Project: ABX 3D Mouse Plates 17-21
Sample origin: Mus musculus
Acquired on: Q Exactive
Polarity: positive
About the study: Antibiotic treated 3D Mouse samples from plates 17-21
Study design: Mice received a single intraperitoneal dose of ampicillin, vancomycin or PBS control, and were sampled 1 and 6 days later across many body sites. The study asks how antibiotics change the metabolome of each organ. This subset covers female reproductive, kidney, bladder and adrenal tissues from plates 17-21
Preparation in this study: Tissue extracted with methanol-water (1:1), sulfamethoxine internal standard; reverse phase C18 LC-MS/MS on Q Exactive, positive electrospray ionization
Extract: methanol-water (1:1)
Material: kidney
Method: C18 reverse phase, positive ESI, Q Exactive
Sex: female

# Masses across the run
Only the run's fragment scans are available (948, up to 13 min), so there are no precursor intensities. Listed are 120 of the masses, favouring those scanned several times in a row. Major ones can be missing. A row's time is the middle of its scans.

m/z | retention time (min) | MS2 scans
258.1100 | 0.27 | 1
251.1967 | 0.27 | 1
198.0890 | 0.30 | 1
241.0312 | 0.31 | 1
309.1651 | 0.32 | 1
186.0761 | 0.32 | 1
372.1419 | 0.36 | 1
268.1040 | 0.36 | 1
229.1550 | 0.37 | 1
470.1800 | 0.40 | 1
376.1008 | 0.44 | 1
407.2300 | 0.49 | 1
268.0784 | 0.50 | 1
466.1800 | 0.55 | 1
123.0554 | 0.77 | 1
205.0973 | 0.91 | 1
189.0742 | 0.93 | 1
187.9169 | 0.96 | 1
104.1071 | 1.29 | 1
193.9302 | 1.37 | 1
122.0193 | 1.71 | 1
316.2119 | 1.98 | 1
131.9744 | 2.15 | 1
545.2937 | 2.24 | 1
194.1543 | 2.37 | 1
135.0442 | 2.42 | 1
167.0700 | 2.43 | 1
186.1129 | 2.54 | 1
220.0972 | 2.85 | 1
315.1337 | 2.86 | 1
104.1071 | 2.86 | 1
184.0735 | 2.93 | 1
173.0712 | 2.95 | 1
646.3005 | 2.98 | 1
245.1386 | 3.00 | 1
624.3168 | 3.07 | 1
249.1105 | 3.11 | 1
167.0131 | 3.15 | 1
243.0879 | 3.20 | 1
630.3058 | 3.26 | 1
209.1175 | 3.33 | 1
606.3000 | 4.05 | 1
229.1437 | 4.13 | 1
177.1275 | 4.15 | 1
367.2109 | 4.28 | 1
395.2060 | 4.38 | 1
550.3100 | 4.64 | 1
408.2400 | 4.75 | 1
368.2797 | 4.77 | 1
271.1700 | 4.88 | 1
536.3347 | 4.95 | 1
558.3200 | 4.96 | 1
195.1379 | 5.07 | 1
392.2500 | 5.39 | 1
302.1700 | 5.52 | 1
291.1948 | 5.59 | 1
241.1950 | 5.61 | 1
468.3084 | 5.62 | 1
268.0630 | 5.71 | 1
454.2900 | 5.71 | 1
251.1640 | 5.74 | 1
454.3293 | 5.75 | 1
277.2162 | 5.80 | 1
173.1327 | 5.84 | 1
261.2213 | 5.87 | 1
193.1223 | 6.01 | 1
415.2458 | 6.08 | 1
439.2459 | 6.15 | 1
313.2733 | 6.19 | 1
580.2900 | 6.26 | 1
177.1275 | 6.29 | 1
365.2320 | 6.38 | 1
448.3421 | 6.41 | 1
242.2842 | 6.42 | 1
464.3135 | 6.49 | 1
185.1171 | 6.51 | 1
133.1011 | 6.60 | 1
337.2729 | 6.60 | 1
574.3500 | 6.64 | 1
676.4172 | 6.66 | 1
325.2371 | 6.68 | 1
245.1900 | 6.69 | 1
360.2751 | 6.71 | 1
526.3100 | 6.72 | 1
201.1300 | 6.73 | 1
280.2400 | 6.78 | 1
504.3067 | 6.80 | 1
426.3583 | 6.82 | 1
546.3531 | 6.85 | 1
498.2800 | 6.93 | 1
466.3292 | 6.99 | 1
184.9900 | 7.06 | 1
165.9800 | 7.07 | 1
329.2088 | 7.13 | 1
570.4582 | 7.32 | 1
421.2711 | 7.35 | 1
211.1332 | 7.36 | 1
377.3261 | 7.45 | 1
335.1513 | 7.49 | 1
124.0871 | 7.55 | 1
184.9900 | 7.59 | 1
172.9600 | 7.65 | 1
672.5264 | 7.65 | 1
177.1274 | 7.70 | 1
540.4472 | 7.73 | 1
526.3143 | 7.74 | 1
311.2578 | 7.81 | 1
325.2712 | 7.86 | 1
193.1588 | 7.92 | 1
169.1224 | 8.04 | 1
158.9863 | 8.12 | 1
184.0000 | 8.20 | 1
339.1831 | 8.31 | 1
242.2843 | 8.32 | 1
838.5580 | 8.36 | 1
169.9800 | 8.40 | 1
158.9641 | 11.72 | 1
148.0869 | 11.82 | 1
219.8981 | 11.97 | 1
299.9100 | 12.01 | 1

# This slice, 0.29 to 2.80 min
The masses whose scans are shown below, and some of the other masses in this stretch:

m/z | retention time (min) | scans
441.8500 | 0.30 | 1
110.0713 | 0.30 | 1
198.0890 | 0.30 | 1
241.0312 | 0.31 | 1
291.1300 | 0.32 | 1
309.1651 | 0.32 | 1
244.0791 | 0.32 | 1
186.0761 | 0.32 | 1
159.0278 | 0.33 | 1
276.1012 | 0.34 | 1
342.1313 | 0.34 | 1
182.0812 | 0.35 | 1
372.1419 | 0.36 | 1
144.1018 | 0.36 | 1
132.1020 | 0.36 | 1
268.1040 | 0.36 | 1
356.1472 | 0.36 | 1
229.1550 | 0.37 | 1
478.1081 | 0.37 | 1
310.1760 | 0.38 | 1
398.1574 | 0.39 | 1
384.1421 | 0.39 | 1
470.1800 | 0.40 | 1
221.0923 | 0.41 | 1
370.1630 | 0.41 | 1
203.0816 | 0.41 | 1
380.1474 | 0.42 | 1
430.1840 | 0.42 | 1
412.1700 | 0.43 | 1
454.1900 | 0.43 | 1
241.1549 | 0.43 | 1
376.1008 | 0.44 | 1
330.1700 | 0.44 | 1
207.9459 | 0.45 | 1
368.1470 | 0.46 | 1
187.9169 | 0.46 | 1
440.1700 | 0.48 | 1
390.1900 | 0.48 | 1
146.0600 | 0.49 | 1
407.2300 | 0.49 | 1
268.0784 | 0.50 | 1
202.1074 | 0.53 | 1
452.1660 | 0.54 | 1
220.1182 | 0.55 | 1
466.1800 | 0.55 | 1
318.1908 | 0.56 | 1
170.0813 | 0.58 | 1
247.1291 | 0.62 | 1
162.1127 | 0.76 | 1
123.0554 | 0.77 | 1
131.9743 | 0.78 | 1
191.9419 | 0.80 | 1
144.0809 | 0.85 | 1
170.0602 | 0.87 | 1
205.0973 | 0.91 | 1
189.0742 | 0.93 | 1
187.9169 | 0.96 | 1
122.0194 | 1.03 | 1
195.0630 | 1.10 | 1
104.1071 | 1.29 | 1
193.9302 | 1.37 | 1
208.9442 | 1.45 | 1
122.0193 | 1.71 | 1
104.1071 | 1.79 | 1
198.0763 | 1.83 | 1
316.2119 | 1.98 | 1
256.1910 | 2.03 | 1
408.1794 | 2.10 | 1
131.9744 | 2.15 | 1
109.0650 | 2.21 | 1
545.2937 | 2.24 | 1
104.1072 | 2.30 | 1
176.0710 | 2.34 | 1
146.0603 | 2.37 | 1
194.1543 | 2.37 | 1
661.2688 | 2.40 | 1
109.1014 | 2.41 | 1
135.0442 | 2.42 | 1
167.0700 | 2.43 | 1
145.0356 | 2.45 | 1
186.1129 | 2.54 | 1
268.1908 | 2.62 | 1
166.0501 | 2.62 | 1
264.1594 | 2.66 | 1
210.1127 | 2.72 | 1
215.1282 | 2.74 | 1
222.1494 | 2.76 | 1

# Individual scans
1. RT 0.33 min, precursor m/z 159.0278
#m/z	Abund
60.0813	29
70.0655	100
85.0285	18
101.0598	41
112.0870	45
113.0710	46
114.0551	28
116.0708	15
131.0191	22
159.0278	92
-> Reads as inorganic or metal-containing ion. A better scan would help confirm this.

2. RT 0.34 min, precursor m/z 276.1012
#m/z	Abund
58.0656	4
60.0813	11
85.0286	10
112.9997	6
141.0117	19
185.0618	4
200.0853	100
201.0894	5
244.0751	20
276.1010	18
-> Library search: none. Candidate ion formulas, none certain: C10H18N3O4S+, score 0.56. The first would be C10H17N3O4S as [M+H]+. Under C10H18N3O4S+: assigned product ions: 244.0751 C9H14N3O3S+, 200.0853 C8H14N3OS+, 141.0117 C5H5N2OS+, 85.0286 C4H5O2+, 60.0813 C3H10N+, 58.0656 C3H8N+. Precursor loses CH4O to 244.0751.

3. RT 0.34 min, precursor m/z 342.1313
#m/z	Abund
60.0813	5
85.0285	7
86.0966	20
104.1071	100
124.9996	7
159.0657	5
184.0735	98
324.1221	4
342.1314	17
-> Likely formula C12H24NO8P ([M+H]+, ion C12H25NO8P+).
Assigned peaks:
- 342.1314: precursor
- 184.0735: C5H15NO4P+
- 159.0657: C7H11O4+
- 124.9996: C2H6O4P+
- 104.1071: C5H14NO+
- 86.0966: C5H12N+
- 85.0285: C4H5O2+
- 60.0813: C3H10N+
Ranked candidates:
- CC(=O)OCC(COP(=O)([O-])OCC[N+](C)(C)C)OC(C)=O as [M+H]+ 48%
- CC(=O)OC(C)C(=O)OCCOP(=O)(O)OCC[N+](C)(C)C as [M+H]+ 6%
- none of these 46%

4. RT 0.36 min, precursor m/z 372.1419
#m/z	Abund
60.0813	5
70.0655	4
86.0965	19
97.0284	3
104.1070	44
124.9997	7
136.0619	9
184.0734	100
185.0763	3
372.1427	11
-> Likely formula C13H26NO9P ([M+H]+, ion C13H27NO9P+).
Assigned peaks:
- 372.1427: precursor
- 184.0734: C5H15NO4P+
- 124.9997: C2H6O4P+
- 104.1070: C5H14NO+
- 86.0965: C5H12N+
- 60.0813: C3H10N+

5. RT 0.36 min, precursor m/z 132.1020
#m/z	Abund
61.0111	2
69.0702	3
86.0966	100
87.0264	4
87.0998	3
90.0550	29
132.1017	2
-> Tentatively Leucine, CC(C)CC(N)C(=O)O or a related isomer (C6H13NO2, [M+H]+).
Assigned peaks:
- 132.1017: precursor
- 90.0550: C3H8NO2+ (C3H6 lost)
- 86.0966: C5H12N+ (CH2O2 lost)

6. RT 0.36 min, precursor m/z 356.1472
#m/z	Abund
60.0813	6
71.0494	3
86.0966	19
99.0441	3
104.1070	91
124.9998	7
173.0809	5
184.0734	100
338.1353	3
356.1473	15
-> A weak lead: LPC 5:1;O, C13H26NO8P, [M+H]+.
Assigned peaks:
- 356.1473: precursor
- 184.0734: C5H15NO4P+
- 173.0809: C8H13O4+
- 124.9998: C2H6O4P+
- 104.1070: C5H14NO+
- 86.0966: C5H12N+
- 60.0813: C3H10N+

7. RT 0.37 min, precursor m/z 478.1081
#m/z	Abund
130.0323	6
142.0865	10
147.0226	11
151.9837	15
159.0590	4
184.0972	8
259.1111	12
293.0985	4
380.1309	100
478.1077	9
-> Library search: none. No confident formula. Precursor loses H3PO4 to 380.1309. Low-mass fragments fit 142.0865 C7H12NO2+.

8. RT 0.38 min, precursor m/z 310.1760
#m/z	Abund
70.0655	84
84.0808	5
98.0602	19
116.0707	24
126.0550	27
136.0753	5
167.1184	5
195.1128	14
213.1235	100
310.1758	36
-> Likely Pro-Pro-Pro, O=C(O)C1CCCN1C(=O)C1CCCN1C(=O)C1CCCN1 or a close isomer (C15H23N3O4, [M+H]+).
Assigned peaks:
- 310.1758: precursor
- 213.1235: C10H17N2O3+ (C5H7NO lost)
- 195.1128: C10H15N2O2+
- 167.1184: C9H15N2O+
- 136.0753: C8H10NO+
- 126.0550: C6H8NO2+
- 116.0707: C5H10NO2+
- 98.0602: C5H8NO+
- 84.0808: C5H10N+
- 70.0655: C4H8N+

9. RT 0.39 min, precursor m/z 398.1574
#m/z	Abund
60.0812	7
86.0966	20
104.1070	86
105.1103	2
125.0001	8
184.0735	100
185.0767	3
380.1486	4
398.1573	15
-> A weak lead: LPC 7:2;O2, C15H28NO9P, [M+H]+.
Assigned peaks:
- 398.1573: precursor
- 184.0735: C5H15NO4P+
- 125.0001: C2H6O4P+
- 104.1070: C5H14NO+
- 86.0966: C5H12N+
- 60.0812: C3H10N+

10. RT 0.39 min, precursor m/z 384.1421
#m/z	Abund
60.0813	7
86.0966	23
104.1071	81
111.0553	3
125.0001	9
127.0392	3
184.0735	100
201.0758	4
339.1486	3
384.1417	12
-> A weak lead: LPC 6:2;O2, C14H26NO9P, [M+H]+.
Assigned peaks:
- 384.1417: precursor
- 184.0735: C5H15NO4P+
- 125.0001: C2H6O4P+
- 104.1071: C5H14NO+
- 86.0966: C5H12N+
- 60.0813: C3H10N+

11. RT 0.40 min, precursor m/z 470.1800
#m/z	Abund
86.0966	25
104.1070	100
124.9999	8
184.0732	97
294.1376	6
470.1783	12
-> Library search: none. No confident formula. Low-mass fragments fit 104.1070 C5H14NO+, 86.0966 C5H12N+.

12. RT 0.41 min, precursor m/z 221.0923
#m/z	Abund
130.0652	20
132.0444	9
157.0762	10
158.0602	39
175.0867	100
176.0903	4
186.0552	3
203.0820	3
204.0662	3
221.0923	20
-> [M+H]+ of C11H12N2O3; best candidate, uncertain: Oxindolylalanine, NC(CC1C(=O)Nc2ccccc21)C(=O)O. Class: Indoles and derivatives.
Assigned peaks:
- 221.0923: precursor
- 175.0867: C10H11N2O+ (CH2O2 lost)
- 158.0602: C10H8NO+ (CH5NO2 lost)
- 157.0762: C10H9N2+ (CH2O2 + H2O lost)
- 132.0444: C8H6NO+ (C3H7NO2 lost)
- 130.0652: C9H8N+ (C2H5NO3 lost)
Ranked candidates for C11H12N2O3 [M+H]+:
- Oxindolylalanine, NC(CC1C(=O)Nc2ccccc21)C(=O)O 64%
- O=C(O)C1CC2c3ccccc3NOC2N1 4%
- 2-(3-amino-2-oxo-3,4-dihydro-1H-quinolin-4-yl)acetic acid, NC1C(=O)Nc2ccccc2C1CC(=O)O 4%
- O=C(O)C1CC2(O)c3ccccc3NC2N1 3%
- none of these 25%

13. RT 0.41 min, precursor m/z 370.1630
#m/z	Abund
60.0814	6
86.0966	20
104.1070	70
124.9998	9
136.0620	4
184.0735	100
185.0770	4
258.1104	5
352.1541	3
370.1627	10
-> A weak lead: LPC 6:1;O, C14H28NO8P, [M+H]+.
Assigned peaks:
- 370.1627: precursor
- 258.1104: C8H21NO6P+
- 184.0735: C5H15NO4P+
- 124.9998: C2H6O4P+
- 104.1070: C5H14NO+
- 86.0966: C5H12N+
- 60.0814: C3H10N+

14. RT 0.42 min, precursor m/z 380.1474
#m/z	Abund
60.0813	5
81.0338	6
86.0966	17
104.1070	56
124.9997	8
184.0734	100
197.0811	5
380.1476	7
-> Appears at about the same time as scan 9, and the two masses fit one molecule, C15H28NO9P, as [M+H]+ there and [M+H-H2O]+ here. Without that clue: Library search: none. Candidate ion formulas, none certain: C20H23NNaO5+, score 0.14. Low-mass fragments fit 104.1070 C5H14NO+, 86.0966 C5H12N+, 81.0338 C5H5O+.

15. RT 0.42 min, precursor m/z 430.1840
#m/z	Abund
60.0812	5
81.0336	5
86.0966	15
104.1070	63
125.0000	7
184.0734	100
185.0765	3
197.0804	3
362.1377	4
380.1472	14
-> Ion formula probably C16H33NO10P+. Another ion of the same compound would help confirm this.
Assigned peaks:
- 380.1472: C15H27NO8P+
- 362.1377: C15H25NO7P+
- 184.0734: C5H15NO4P+
- 125.0000: C2H6O4P+
- 104.1070: C5H14NO+
- 86.0966: C5H12N+
- 81.0336: C5H5O+
- 60.0812: C3H10N+

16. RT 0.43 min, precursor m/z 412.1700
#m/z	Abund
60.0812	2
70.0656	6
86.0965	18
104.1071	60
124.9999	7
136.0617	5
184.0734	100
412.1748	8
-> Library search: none. No confident formula. Low-mass fragments fit 136.0617 C5H6N5+, 104.1071 C5H14NO+, 86.0965 C5H12N+, 70.0656 C4H8N+.

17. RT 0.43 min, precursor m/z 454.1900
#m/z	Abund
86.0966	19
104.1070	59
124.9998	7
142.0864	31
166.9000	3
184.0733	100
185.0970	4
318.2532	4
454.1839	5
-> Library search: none. No confident formula. Low-mass fragments fit 142.0864 C7H12NO2+, 104.1070 C5H14NO+, 86.0966 C5H12N+.

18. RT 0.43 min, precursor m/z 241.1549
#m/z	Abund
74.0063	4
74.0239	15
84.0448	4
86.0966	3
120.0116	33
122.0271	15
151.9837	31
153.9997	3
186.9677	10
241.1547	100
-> Ion formula probably C12H21N2O3+. A better scan would help confirm this.

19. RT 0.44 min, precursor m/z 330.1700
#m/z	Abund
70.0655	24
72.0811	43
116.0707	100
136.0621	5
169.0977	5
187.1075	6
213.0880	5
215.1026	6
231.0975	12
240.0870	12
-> Ion formula probably C19H24NO4+. This spectrum alone may not be enough to confirm it.
Assigned peaks:
- 116.0707: C5H10NO2+
- 72.0811: C4H10N+
- 70.0655: C4H8N+

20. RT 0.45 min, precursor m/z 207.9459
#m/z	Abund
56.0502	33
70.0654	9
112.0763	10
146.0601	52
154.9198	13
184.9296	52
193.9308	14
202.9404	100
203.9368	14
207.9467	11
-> Reads as inorganic or metal-containing ion.

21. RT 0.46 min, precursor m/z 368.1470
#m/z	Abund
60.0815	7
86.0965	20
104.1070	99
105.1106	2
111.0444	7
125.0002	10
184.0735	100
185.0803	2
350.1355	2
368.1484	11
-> Ion formula probably C14H27NO8P+. Another ion of the same compound would help confirm this.
Assigned peaks:
- 368.1484: precursor
- 184.0735: C5H15NO4P+
- 125.0002: C2H6O4P+
- 111.0444: C6H7O2+
- 104.1070: C5H14NO+
- 86.0965: C5H12N+
- 60.0815: C3H10N+

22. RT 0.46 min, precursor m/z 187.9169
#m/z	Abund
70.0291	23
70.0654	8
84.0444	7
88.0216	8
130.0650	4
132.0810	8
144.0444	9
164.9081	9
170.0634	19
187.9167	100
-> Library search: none. No confident formula.

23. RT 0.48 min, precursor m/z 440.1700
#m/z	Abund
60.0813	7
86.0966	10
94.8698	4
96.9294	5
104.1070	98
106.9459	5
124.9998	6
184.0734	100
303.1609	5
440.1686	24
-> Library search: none. Candidate ion formulas, none certain: C24H26NO7+, score 0.79. The first would be C24H25NO7 as [M+H]+. Under C24H26NO7+: peaks explained: 104.1070 C5H14NO+, 86.0966 C5H12N+, 60.0813 C3H10N+.

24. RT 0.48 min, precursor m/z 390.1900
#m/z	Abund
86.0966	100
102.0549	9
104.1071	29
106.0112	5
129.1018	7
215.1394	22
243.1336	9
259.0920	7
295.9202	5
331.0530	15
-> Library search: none. No confident formula. Low-mass fragments fit 104.1071 C5H14NO+, 102.0549 C4H8NO2+, 86.0966 C5H12N+.

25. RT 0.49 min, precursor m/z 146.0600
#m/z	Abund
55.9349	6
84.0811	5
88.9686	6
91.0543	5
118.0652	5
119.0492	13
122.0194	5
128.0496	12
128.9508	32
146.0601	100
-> Ion formula C9H8NO+; adduct and structure open.

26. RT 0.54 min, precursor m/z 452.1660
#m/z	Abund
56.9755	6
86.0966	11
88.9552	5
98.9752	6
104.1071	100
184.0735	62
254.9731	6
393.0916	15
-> Ion formula probably C16H32NNaO10P+. Another ion of the same compound would help confirm this.
Assigned peaks:
- 393.0916: C13H23NaO10P+ (C3H9N lost)
- 104.1071: C5H14NO+
- 86.0966: C5H12N+

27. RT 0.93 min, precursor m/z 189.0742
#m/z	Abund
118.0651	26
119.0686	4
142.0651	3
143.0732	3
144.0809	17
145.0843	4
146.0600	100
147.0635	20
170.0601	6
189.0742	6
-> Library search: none. No confident formula.

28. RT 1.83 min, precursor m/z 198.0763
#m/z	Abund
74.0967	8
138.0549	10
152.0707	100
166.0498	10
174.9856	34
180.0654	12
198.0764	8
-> Likely formula C9H11NO4 ([M+H]+, ion C9H12NO4+).
Assigned peaks:
- 198.0764: precursor
- 180.0654: C9H10NO3+ (H2O lost)
- 166.0498: C8H8NO3+ (CH4O lost)
- 152.0707: C8H10NO2+ (CH2O2 lost)
- 138.0549: C7H8NO2+ (C2H4O2 lost)

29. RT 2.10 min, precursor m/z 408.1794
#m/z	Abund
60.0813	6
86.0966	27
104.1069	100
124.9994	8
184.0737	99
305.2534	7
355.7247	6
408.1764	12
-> Best formula C17H22FN7O4 as [M+H]+; not identified further.
Assigned peaks:
- 408.1764: precursor
- 104.1069: C5H14NO+
- 86.0966: C5H12N+
- 60.0813: C3H10N+

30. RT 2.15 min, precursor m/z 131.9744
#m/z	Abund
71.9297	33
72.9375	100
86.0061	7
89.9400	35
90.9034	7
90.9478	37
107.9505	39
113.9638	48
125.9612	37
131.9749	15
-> Reads as inorganic or metal-containing ion.

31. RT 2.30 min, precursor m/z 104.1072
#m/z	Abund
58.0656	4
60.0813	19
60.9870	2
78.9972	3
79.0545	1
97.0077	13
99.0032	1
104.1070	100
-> Ion formula C5H14NO+; adduct and structure open. May be an in-source fragment.
Assigned peaks:
- 104.1070: precursor
- 60.0813: C3H10N+ (C2H4O lost)
- 58.0656: C3H8N+ (C2H6O lost)

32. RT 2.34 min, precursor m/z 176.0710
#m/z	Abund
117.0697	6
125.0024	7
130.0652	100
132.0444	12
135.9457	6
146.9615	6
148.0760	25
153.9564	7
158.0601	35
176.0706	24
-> Likely formula C10H9NO2 ([M+H]+, ion C10H10NO2+).
Assigned peaks:
- 176.0706: precursor
- 158.0601: C10H8NO+ (H2O lost)
- 148.0760: C9H10NO+ (CO lost)
- 132.0444: C8H6NO+ (C2H4O lost)
- 130.0652: C9H8N+ (CH2O2 lost)
- 117.0697: C9H9+ (CHNO2 lost)
Ranked candidates for C10H9NO2 [M+H]+:
- 4,5-dihydro-1H-1-benzazepine-2,3-dione, O=C1CCc2ccccc2NC1=O 7%
- Indole-3-acetic acid, O=C(O)Cc1c[nH]c2ccccc12 3%
- none of these 90%

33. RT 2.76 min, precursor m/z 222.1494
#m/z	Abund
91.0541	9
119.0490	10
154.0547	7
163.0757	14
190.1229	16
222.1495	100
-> Ion formula C13H20NO2+; adduct and structure open.
Assigned peaks:
- 222.1495: precursor
- 190.1229: C12H16NO+ (CH4O lost)
- 163.0757: C10H11O2+ (C3H9N lost)
- 119.0490: C8H7O+
- 91.0541: C7H7+

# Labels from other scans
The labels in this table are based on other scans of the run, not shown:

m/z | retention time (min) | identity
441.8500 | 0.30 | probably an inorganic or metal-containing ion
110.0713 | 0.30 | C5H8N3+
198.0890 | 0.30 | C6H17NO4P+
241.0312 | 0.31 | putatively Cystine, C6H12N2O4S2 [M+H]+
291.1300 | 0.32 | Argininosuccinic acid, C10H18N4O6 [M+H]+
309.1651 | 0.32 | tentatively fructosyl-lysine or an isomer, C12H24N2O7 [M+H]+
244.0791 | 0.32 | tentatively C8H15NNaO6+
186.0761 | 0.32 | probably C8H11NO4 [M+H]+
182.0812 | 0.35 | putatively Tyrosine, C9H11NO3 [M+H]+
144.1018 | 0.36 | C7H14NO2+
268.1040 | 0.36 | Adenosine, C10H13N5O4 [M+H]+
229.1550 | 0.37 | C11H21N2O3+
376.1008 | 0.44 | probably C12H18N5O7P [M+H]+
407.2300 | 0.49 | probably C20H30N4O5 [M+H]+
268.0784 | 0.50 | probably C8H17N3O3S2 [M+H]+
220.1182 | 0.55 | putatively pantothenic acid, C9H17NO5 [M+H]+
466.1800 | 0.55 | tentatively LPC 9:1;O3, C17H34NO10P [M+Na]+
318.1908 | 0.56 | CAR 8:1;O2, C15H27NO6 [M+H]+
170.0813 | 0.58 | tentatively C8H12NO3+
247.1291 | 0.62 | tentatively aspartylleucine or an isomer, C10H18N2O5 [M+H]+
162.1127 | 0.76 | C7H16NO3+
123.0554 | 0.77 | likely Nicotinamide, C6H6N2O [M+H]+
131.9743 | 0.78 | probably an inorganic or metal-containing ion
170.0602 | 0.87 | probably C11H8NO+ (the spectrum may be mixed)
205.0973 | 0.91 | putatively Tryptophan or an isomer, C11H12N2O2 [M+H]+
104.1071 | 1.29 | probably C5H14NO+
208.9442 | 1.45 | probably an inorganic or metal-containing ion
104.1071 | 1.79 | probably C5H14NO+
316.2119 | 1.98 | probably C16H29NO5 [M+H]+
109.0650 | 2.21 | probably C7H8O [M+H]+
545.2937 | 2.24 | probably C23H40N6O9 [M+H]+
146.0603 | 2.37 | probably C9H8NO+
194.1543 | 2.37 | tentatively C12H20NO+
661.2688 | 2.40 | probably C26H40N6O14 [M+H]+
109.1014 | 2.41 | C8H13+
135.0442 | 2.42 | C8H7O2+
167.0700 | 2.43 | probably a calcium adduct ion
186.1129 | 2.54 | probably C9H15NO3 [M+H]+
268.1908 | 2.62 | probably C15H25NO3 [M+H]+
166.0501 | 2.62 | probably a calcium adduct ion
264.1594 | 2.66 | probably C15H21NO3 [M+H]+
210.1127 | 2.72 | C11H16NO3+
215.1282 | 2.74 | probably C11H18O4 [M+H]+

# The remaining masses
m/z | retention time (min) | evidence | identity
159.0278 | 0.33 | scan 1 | probably an inorganic or metal-containing ion
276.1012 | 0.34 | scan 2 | unlabelled
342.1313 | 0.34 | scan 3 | probably C12H24NO8P [M+H]+
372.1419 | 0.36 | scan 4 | probably C13H26NO9P [M+H]+
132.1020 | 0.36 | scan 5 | tentatively Leucine or an isomer, C6H13NO2 [M+H]+
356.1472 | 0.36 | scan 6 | tentatively LPC 5:1;O, C13H26NO8P [M+H]+
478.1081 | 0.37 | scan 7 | unlabelled
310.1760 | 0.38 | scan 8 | likely Pro-Pro-Pro or an isomer, C15H23N3O4 [M+H]+
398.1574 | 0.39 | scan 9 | tentatively LPC 7:2;O2, C15H28NO9P [M+H]+
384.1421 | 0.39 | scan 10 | tentatively LPC 6:2;O2, C14H26NO9P [M+H]+
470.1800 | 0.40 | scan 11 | unlabelled
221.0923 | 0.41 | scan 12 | tentatively Oxindolylalanine, C11H12N2O3 [M+H]+
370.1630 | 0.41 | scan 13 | tentatively LPC 6:1;O, C14H28NO8P [M+H]+
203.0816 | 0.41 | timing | probably [M+H-H2O]+ of the molecule that gives 221.0923 (tentatively Oxindolylalanine)
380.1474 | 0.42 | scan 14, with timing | probably [M+H-H2O]+ of the molecule that gives 398.1574 (tentatively LPC 7:2;O2)
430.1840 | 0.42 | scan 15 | tentatively C16H33NO10P+
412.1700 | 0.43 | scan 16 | unlabelled
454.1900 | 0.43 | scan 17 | unlabelled
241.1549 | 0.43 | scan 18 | tentatively C12H21N2O3+
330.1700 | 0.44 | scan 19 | tentatively C19H24NO4+
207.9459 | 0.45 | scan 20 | probably an inorganic or metal-containing ion
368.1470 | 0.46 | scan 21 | tentatively C14H27NO8P+
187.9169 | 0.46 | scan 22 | unlabelled
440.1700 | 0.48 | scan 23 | unlabelled
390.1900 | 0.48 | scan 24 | unlabelled
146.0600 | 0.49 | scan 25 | probably C9H8NO+
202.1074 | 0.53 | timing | probably [M+H-H2O]+ of the molecule that gives 220.1182 (putatively pantothenic acid)
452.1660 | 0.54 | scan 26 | tentatively C16H32NNaO10P+
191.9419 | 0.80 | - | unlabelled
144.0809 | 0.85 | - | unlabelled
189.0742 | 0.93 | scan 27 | unlabelled
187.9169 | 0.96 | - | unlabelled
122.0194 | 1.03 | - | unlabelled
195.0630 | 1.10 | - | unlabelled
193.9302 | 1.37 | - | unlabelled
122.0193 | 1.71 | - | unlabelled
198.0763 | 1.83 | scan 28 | probably C9H11NO4 [M+H]+
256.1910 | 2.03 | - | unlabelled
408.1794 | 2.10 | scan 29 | probably C17H22FN7O4 [M+H]+
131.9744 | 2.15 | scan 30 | probably an inorganic or metal-containing ion
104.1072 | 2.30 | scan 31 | C5H14NO+
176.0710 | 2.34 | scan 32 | probably C10H9NO2 [M+H]+
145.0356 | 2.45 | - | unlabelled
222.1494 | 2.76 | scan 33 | C13H20NO2+

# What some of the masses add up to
- At 0.39 min, 2 masses probably come from one molecule, tentatively LPC 7:2;O2 (C15H28NO9P): 398.1574 [M+H]+ and 380.1474 [M+H-H2O]+.
- At 0.41 min, 2 masses probably come from one molecule, tentatively Oxindolylalanine (C11H12N2O3): 221.0923 [M+H]+ and 203.0816 [M+H-H2O]+.
- At 0.55 min, 2 masses probably come from one molecule, putatively pantothenic acid (C9H17NO5): 220.1182 [M+H]+ and 202.1074 [M+H-H2O]+.